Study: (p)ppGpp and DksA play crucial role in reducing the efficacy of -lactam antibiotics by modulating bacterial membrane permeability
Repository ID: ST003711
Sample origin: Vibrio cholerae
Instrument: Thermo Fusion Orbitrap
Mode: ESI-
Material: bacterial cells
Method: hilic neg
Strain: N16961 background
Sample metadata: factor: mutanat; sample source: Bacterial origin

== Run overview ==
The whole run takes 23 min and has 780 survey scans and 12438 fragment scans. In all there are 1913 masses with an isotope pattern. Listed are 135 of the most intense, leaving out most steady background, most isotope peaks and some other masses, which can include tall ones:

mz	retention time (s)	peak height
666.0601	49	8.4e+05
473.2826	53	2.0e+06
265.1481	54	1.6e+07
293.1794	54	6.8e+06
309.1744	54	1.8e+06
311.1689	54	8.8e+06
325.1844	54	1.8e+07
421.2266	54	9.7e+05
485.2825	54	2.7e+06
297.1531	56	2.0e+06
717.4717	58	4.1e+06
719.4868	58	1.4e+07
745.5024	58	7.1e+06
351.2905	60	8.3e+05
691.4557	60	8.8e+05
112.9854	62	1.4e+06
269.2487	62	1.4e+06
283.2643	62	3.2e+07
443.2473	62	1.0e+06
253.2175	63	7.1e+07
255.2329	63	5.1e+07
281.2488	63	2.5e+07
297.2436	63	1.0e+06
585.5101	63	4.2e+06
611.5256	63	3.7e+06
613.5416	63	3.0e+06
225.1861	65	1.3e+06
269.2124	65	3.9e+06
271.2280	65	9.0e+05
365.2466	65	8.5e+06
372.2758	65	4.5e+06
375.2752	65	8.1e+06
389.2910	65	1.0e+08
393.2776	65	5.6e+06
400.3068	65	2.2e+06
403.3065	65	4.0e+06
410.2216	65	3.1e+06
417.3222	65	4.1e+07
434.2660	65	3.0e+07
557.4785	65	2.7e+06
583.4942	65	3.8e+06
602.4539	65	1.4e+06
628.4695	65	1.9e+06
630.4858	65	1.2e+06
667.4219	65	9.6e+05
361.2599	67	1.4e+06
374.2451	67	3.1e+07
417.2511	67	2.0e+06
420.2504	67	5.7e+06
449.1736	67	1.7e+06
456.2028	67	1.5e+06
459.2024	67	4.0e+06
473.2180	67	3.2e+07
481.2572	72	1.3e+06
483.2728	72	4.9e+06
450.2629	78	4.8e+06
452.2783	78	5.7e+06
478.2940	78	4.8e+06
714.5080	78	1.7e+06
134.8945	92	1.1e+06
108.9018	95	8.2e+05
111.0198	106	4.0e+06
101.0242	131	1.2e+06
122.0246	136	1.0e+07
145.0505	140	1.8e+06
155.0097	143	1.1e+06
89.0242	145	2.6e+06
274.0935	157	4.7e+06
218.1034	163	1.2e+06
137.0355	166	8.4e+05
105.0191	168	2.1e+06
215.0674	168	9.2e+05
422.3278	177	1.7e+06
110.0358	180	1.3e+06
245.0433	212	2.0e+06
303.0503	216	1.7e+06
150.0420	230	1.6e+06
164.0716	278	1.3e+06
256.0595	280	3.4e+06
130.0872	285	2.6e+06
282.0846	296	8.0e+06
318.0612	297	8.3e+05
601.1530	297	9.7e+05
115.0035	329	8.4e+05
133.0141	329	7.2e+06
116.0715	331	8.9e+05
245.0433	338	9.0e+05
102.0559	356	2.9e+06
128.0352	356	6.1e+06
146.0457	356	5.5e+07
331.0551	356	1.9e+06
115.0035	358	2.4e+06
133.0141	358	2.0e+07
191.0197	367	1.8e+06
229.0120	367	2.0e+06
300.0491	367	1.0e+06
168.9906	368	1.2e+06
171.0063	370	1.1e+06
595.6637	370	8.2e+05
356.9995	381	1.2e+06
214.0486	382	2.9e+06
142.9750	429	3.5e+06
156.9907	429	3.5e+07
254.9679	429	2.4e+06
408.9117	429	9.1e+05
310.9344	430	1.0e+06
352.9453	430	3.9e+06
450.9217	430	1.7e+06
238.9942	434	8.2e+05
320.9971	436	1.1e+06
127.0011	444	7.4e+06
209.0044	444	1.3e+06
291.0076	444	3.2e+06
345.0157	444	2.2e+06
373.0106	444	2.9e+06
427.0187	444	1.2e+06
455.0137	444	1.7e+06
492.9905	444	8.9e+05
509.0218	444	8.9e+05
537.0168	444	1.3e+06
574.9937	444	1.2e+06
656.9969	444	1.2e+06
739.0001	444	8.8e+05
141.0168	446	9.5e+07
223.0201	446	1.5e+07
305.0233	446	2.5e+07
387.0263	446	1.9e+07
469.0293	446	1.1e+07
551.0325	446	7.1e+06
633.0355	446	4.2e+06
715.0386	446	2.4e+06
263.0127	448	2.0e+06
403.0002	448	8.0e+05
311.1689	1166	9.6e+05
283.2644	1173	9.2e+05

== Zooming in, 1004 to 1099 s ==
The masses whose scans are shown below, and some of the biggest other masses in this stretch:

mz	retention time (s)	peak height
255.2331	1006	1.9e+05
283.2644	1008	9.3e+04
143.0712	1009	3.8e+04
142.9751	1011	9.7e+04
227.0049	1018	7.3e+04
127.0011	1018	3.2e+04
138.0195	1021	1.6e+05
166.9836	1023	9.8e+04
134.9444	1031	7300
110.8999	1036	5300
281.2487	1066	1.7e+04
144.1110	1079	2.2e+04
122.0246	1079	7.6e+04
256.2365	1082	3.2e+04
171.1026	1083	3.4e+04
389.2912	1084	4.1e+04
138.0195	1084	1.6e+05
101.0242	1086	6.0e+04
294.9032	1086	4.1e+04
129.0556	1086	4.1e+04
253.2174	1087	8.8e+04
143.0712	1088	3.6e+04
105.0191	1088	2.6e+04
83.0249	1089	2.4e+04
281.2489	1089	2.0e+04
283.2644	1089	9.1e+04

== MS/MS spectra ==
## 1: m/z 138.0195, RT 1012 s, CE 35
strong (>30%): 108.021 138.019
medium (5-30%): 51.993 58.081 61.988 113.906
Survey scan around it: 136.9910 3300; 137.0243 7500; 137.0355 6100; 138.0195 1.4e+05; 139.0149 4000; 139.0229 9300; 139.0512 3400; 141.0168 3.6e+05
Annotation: Composition C6H4NO3-; not identified further.

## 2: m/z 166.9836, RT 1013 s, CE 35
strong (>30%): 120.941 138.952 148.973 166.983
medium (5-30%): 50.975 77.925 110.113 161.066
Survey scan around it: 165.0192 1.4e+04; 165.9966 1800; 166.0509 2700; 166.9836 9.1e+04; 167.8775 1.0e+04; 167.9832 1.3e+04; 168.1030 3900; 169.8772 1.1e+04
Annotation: Reads as inorganic or metal-containing ion. A better scan would help confirm this.

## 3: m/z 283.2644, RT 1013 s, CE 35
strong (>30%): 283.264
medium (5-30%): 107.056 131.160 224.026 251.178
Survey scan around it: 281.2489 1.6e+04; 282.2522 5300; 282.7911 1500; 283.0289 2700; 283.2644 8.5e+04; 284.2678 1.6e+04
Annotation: Best ion formula, uncertain: C18H35O2-.

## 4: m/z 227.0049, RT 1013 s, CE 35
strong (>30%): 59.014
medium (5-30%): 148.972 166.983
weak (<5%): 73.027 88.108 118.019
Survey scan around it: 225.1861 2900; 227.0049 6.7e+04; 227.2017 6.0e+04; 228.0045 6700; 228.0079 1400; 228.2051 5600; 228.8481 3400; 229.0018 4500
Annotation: Ranked ion formulas (unconfirmed): C8H8N2O2PS- 0.21; C6H11O5S2- 0.15. Neutral losses: C2H4O2 to 166.983.

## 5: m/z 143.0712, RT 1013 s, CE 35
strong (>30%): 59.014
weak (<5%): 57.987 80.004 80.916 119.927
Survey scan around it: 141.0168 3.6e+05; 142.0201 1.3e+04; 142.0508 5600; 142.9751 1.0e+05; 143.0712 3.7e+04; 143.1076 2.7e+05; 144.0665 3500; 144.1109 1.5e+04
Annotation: Ion C7H11O3-, likely [M-H]- of C7H12O3; structure open. The spectrum may be mixed.
Peak formulas, by exact mass:
- 59.014 C2H3O2- loss of C5H8O

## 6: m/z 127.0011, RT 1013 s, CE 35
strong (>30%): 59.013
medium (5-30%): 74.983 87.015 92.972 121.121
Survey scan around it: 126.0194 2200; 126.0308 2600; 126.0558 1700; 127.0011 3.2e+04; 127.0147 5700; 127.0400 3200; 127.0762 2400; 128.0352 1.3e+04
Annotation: Ion C3H4NaO4-, likely [M+Na-2H]- of C3H6O4; structure open. This ion alone may not settle the call.
Peak formulas, by exact mass:
- 59.013 C2H3O2- loss of CHNaO2

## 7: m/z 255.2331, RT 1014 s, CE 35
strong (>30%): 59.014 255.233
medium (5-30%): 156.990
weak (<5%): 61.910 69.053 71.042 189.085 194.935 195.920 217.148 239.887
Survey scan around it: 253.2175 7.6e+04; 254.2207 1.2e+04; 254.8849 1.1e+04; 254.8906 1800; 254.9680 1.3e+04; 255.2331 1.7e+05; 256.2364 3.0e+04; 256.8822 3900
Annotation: Ion C16H31O2-, likely [M-H]- of C16H32O2; structure open.
Ranked candidates for C16H32O2 [M-H]-:
- 0.15 Tetradecyl acetate, CCCCCCCCCCCCCCOC(C)=O
- 0.03 tetradecan-2-yl acetate, CCCCCCCCCCCCC(C)OC(C)=O
- 0.03 tetradecan-5-yl acetate, CCCCCCCCCC(CCCC)OC(C)=O
- 0.79 none of these
Peak formulas, by exact mass:
- 59.014 C2H3O2-
- 255.233 precursor

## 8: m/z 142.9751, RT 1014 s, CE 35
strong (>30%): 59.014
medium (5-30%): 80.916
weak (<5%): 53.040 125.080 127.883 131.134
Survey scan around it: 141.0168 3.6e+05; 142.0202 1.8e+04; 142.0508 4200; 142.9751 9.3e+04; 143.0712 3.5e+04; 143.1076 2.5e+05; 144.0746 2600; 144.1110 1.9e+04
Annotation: Best ion formula, uncertain: C2H4ClO5-. This ion alone may not settle the call. The spectrum may be mixed.

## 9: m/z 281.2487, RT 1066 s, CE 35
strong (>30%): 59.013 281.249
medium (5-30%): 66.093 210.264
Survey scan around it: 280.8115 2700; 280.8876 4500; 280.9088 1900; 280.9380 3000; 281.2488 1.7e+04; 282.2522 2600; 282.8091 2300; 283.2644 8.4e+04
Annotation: Composition C18H33O2-; not identified further.
Peak formulas, by exact mass:
- 59.013 C2H3O2-
- 281.249 precursor

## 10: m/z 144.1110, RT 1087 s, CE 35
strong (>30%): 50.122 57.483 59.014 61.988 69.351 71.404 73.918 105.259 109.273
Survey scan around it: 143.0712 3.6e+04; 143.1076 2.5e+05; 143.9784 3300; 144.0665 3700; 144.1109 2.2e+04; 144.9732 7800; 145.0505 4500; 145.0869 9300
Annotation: Best ion formula, uncertain: C8H15O2-. The selected precursor is its M+1 isotope peak.

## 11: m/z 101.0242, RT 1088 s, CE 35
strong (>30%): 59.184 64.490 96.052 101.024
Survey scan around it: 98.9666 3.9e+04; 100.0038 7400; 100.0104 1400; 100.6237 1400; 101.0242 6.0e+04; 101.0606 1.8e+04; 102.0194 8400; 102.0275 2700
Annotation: Best ion formula, uncertain: C4H5O3-. A better scan would help confirm this. Some main peaks are unassigned, so the spectrum may be mixed.

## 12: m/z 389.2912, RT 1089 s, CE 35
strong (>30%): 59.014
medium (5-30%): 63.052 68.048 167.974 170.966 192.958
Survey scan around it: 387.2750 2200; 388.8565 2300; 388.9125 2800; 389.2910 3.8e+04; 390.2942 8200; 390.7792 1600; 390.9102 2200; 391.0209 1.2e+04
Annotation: Best ion formula, uncertain: C21H41O6-.
Peak formulas, by exact mass:
- 59.014 C2H3O2-

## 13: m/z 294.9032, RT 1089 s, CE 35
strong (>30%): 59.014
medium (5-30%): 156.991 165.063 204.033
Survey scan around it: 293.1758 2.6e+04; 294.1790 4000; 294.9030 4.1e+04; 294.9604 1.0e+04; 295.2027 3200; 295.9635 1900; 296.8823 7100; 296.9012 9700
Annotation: Probably not a sample metabolite as such: salt cluster ion, C4H6O8ClK2-. A better scan would help confirm this.

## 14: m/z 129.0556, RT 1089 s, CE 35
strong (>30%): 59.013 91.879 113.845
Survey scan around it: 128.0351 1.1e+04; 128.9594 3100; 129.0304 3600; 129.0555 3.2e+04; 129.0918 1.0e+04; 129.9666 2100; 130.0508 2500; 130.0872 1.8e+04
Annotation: Composition C6H9O3-; not identified further.

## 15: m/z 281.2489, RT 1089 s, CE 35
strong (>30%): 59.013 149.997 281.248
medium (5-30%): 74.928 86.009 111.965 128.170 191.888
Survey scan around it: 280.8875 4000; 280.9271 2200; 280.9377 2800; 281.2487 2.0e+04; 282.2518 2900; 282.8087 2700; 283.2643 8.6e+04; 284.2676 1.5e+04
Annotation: Best ion formula, uncertain: C18H33O2-. Some main peaks are unassigned, so the spectrum may be mixed.

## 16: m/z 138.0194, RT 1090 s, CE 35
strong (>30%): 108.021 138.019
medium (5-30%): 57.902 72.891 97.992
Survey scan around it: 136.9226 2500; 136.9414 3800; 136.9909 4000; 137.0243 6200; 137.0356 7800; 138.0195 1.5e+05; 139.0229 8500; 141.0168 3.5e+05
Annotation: Ion C6H4NO3-, likely [M-H]- of C6H5NO3; structure open.

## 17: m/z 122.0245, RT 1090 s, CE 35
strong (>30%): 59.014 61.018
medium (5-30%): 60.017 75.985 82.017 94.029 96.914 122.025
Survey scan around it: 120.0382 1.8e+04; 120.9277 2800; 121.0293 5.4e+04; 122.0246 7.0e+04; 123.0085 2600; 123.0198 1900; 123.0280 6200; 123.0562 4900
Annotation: Ion C6H4NO2-, likely [M-H]- of C6H5NO2; structure open.

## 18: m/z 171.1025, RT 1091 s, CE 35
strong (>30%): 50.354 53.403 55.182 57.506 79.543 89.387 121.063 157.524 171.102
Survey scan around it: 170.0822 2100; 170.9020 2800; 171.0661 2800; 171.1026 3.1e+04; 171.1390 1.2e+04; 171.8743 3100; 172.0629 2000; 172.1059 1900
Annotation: Best ion formula, uncertain: C9H15O3-. A better scan would help confirm this. Some main peaks are unassigned, so the spectrum may be mixed.

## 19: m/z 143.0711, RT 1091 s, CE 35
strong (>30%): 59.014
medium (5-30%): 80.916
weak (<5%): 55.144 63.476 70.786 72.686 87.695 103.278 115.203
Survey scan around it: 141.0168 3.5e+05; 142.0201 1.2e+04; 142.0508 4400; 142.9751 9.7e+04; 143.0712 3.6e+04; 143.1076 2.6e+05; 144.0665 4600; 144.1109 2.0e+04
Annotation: Ion C7H11O3-, likely [M-H]- of C7H12O3; structure open. The spectrum may be mixed.
Peak formulas, by exact mass:
- 59.014 C2H3O2- loss of C5H8O

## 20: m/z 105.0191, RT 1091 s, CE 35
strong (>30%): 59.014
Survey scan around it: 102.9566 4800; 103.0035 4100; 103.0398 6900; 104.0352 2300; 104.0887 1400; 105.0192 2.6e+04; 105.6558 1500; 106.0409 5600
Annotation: Composition C3H5O4-; not identified further. A better scan would help confirm this.
Peak formulas, by exact mass:
- 59.014 C2H3O2- loss of CH2O2

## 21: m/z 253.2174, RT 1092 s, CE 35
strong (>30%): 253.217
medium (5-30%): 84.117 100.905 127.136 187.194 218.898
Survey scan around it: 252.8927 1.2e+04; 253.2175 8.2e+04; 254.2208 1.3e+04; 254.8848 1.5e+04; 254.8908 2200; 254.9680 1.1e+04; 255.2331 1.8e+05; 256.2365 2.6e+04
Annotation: Best ion formula, uncertain: C16H29O2-.

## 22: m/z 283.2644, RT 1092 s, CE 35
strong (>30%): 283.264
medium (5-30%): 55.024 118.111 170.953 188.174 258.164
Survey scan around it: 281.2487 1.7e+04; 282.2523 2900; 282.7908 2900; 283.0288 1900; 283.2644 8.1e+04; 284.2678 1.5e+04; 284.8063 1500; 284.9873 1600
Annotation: Best ion formula, uncertain: C18H35O2-.

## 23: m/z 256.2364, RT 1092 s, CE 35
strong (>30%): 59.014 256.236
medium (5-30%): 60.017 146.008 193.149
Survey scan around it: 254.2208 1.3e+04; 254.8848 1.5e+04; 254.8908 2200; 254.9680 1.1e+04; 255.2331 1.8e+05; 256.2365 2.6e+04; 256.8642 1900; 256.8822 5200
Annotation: Composition C16H31O2-; not identified further. The selected precursor is its M+1 isotope peak.

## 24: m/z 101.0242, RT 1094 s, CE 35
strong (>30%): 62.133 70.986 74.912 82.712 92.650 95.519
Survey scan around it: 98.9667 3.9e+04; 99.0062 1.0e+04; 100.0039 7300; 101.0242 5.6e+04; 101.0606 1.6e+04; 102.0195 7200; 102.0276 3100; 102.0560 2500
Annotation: Composition C4H5O3-; not identified further. A better scan would help confirm this. Some main peaks are unassigned, so the spectrum may be mixed.

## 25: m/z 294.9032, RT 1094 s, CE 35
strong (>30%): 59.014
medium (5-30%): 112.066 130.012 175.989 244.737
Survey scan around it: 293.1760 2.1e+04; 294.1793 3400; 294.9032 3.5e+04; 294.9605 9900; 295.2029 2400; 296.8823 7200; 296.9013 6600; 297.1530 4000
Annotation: Probably not a sample metabolite as such: salt cluster ion, C4H6O8ClK2-. A better scan would help confirm this.

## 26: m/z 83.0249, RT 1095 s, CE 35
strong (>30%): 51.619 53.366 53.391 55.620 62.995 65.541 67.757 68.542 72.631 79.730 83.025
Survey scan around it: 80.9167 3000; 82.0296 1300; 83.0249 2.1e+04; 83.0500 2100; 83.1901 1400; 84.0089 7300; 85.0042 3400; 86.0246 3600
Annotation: Best ion formula, uncertain: C3H3N2O-. A better scan would help confirm this. Some main peaks are unassigned, so the spectrum may be mixed.

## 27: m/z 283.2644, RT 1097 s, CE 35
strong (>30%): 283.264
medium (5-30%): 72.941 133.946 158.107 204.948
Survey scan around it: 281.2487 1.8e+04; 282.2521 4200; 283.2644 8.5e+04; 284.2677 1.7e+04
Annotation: Best ion formula, uncertain: C18H35O2-.

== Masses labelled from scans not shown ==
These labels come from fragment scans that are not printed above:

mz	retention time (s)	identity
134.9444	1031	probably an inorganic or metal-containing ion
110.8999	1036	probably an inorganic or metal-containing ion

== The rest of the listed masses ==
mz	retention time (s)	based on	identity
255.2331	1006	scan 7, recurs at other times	probably C16H32O2 [M-H]- (perhaps background, or a peak's tail)
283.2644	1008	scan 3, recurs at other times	tentatively C18H35O2- (perhaps background, or a peak's tail)
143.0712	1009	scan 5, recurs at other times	probably C7H12O3 [M-H]- (the spectrum may be mixed) (perhaps background, or a peak's tail)
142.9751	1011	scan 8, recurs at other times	tentatively C2H4ClO5- (the spectrum may be mixed) (perhaps background, or a peak's tail)
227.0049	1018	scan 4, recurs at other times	unlabelled (perhaps background, or a peak's tail)
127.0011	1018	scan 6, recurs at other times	probably C3H6O4 [M+Na-2H]- (perhaps background, or a peak's tail)
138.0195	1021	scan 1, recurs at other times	probably C6H4NO3- (perhaps background, or a peak's tail)
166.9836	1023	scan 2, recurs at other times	probably an inorganic or metal-containing ion (perhaps background, or a peak's tail)
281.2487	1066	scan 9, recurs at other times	C18H33O2- (perhaps background, or a peak's tail)
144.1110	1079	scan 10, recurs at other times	perhaps an isotope peak of C8H15O2- (perhaps background, or a peak's tail)
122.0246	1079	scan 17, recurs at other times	probably C6H5NO2 [M-H]- (perhaps background, or a peak's tail)
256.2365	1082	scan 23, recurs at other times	perhaps an isotope peak of C16H31O2- (perhaps background, or a peak's tail)
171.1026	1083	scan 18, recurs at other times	tentatively C9H15O3- (the spectrum may be mixed) (perhaps background, or a peak's tail)
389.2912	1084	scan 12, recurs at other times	tentatively C21H41O6- (perhaps background, or a peak's tail)
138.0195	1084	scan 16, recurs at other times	probably C6H5NO3 [M-H]- (perhaps background, or a peak's tail)
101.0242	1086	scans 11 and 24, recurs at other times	tentatively C4H5O3- (the spectrum may be mixed) (perhaps background, or a peak's tail)
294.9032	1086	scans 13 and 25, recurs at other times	probably a salt cluster ion (perhaps background, or a peak's tail)
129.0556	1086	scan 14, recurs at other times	probably C6H9O3- (perhaps background, or a peak's tail)
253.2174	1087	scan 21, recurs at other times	tentatively C16H29O2- (perhaps background, or a peak's tail)
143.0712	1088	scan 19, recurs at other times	probably C7H12O3 [M-H]- (the spectrum may be mixed) (perhaps background, or a peak's tail)
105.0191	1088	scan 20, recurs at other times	probably C3H5O4- (perhaps background, or a peak's tail)
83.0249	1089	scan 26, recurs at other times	tentatively C3H3N2O- (the spectrum may be mixed) (perhaps background, or a peak's tail)
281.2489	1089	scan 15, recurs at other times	tentatively C18H33O2- (the spectrum may be mixed) (perhaps background, or a peak's tail)
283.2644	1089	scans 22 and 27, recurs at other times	tentatively C18H35O2- (perhaps background, or a peak's tail)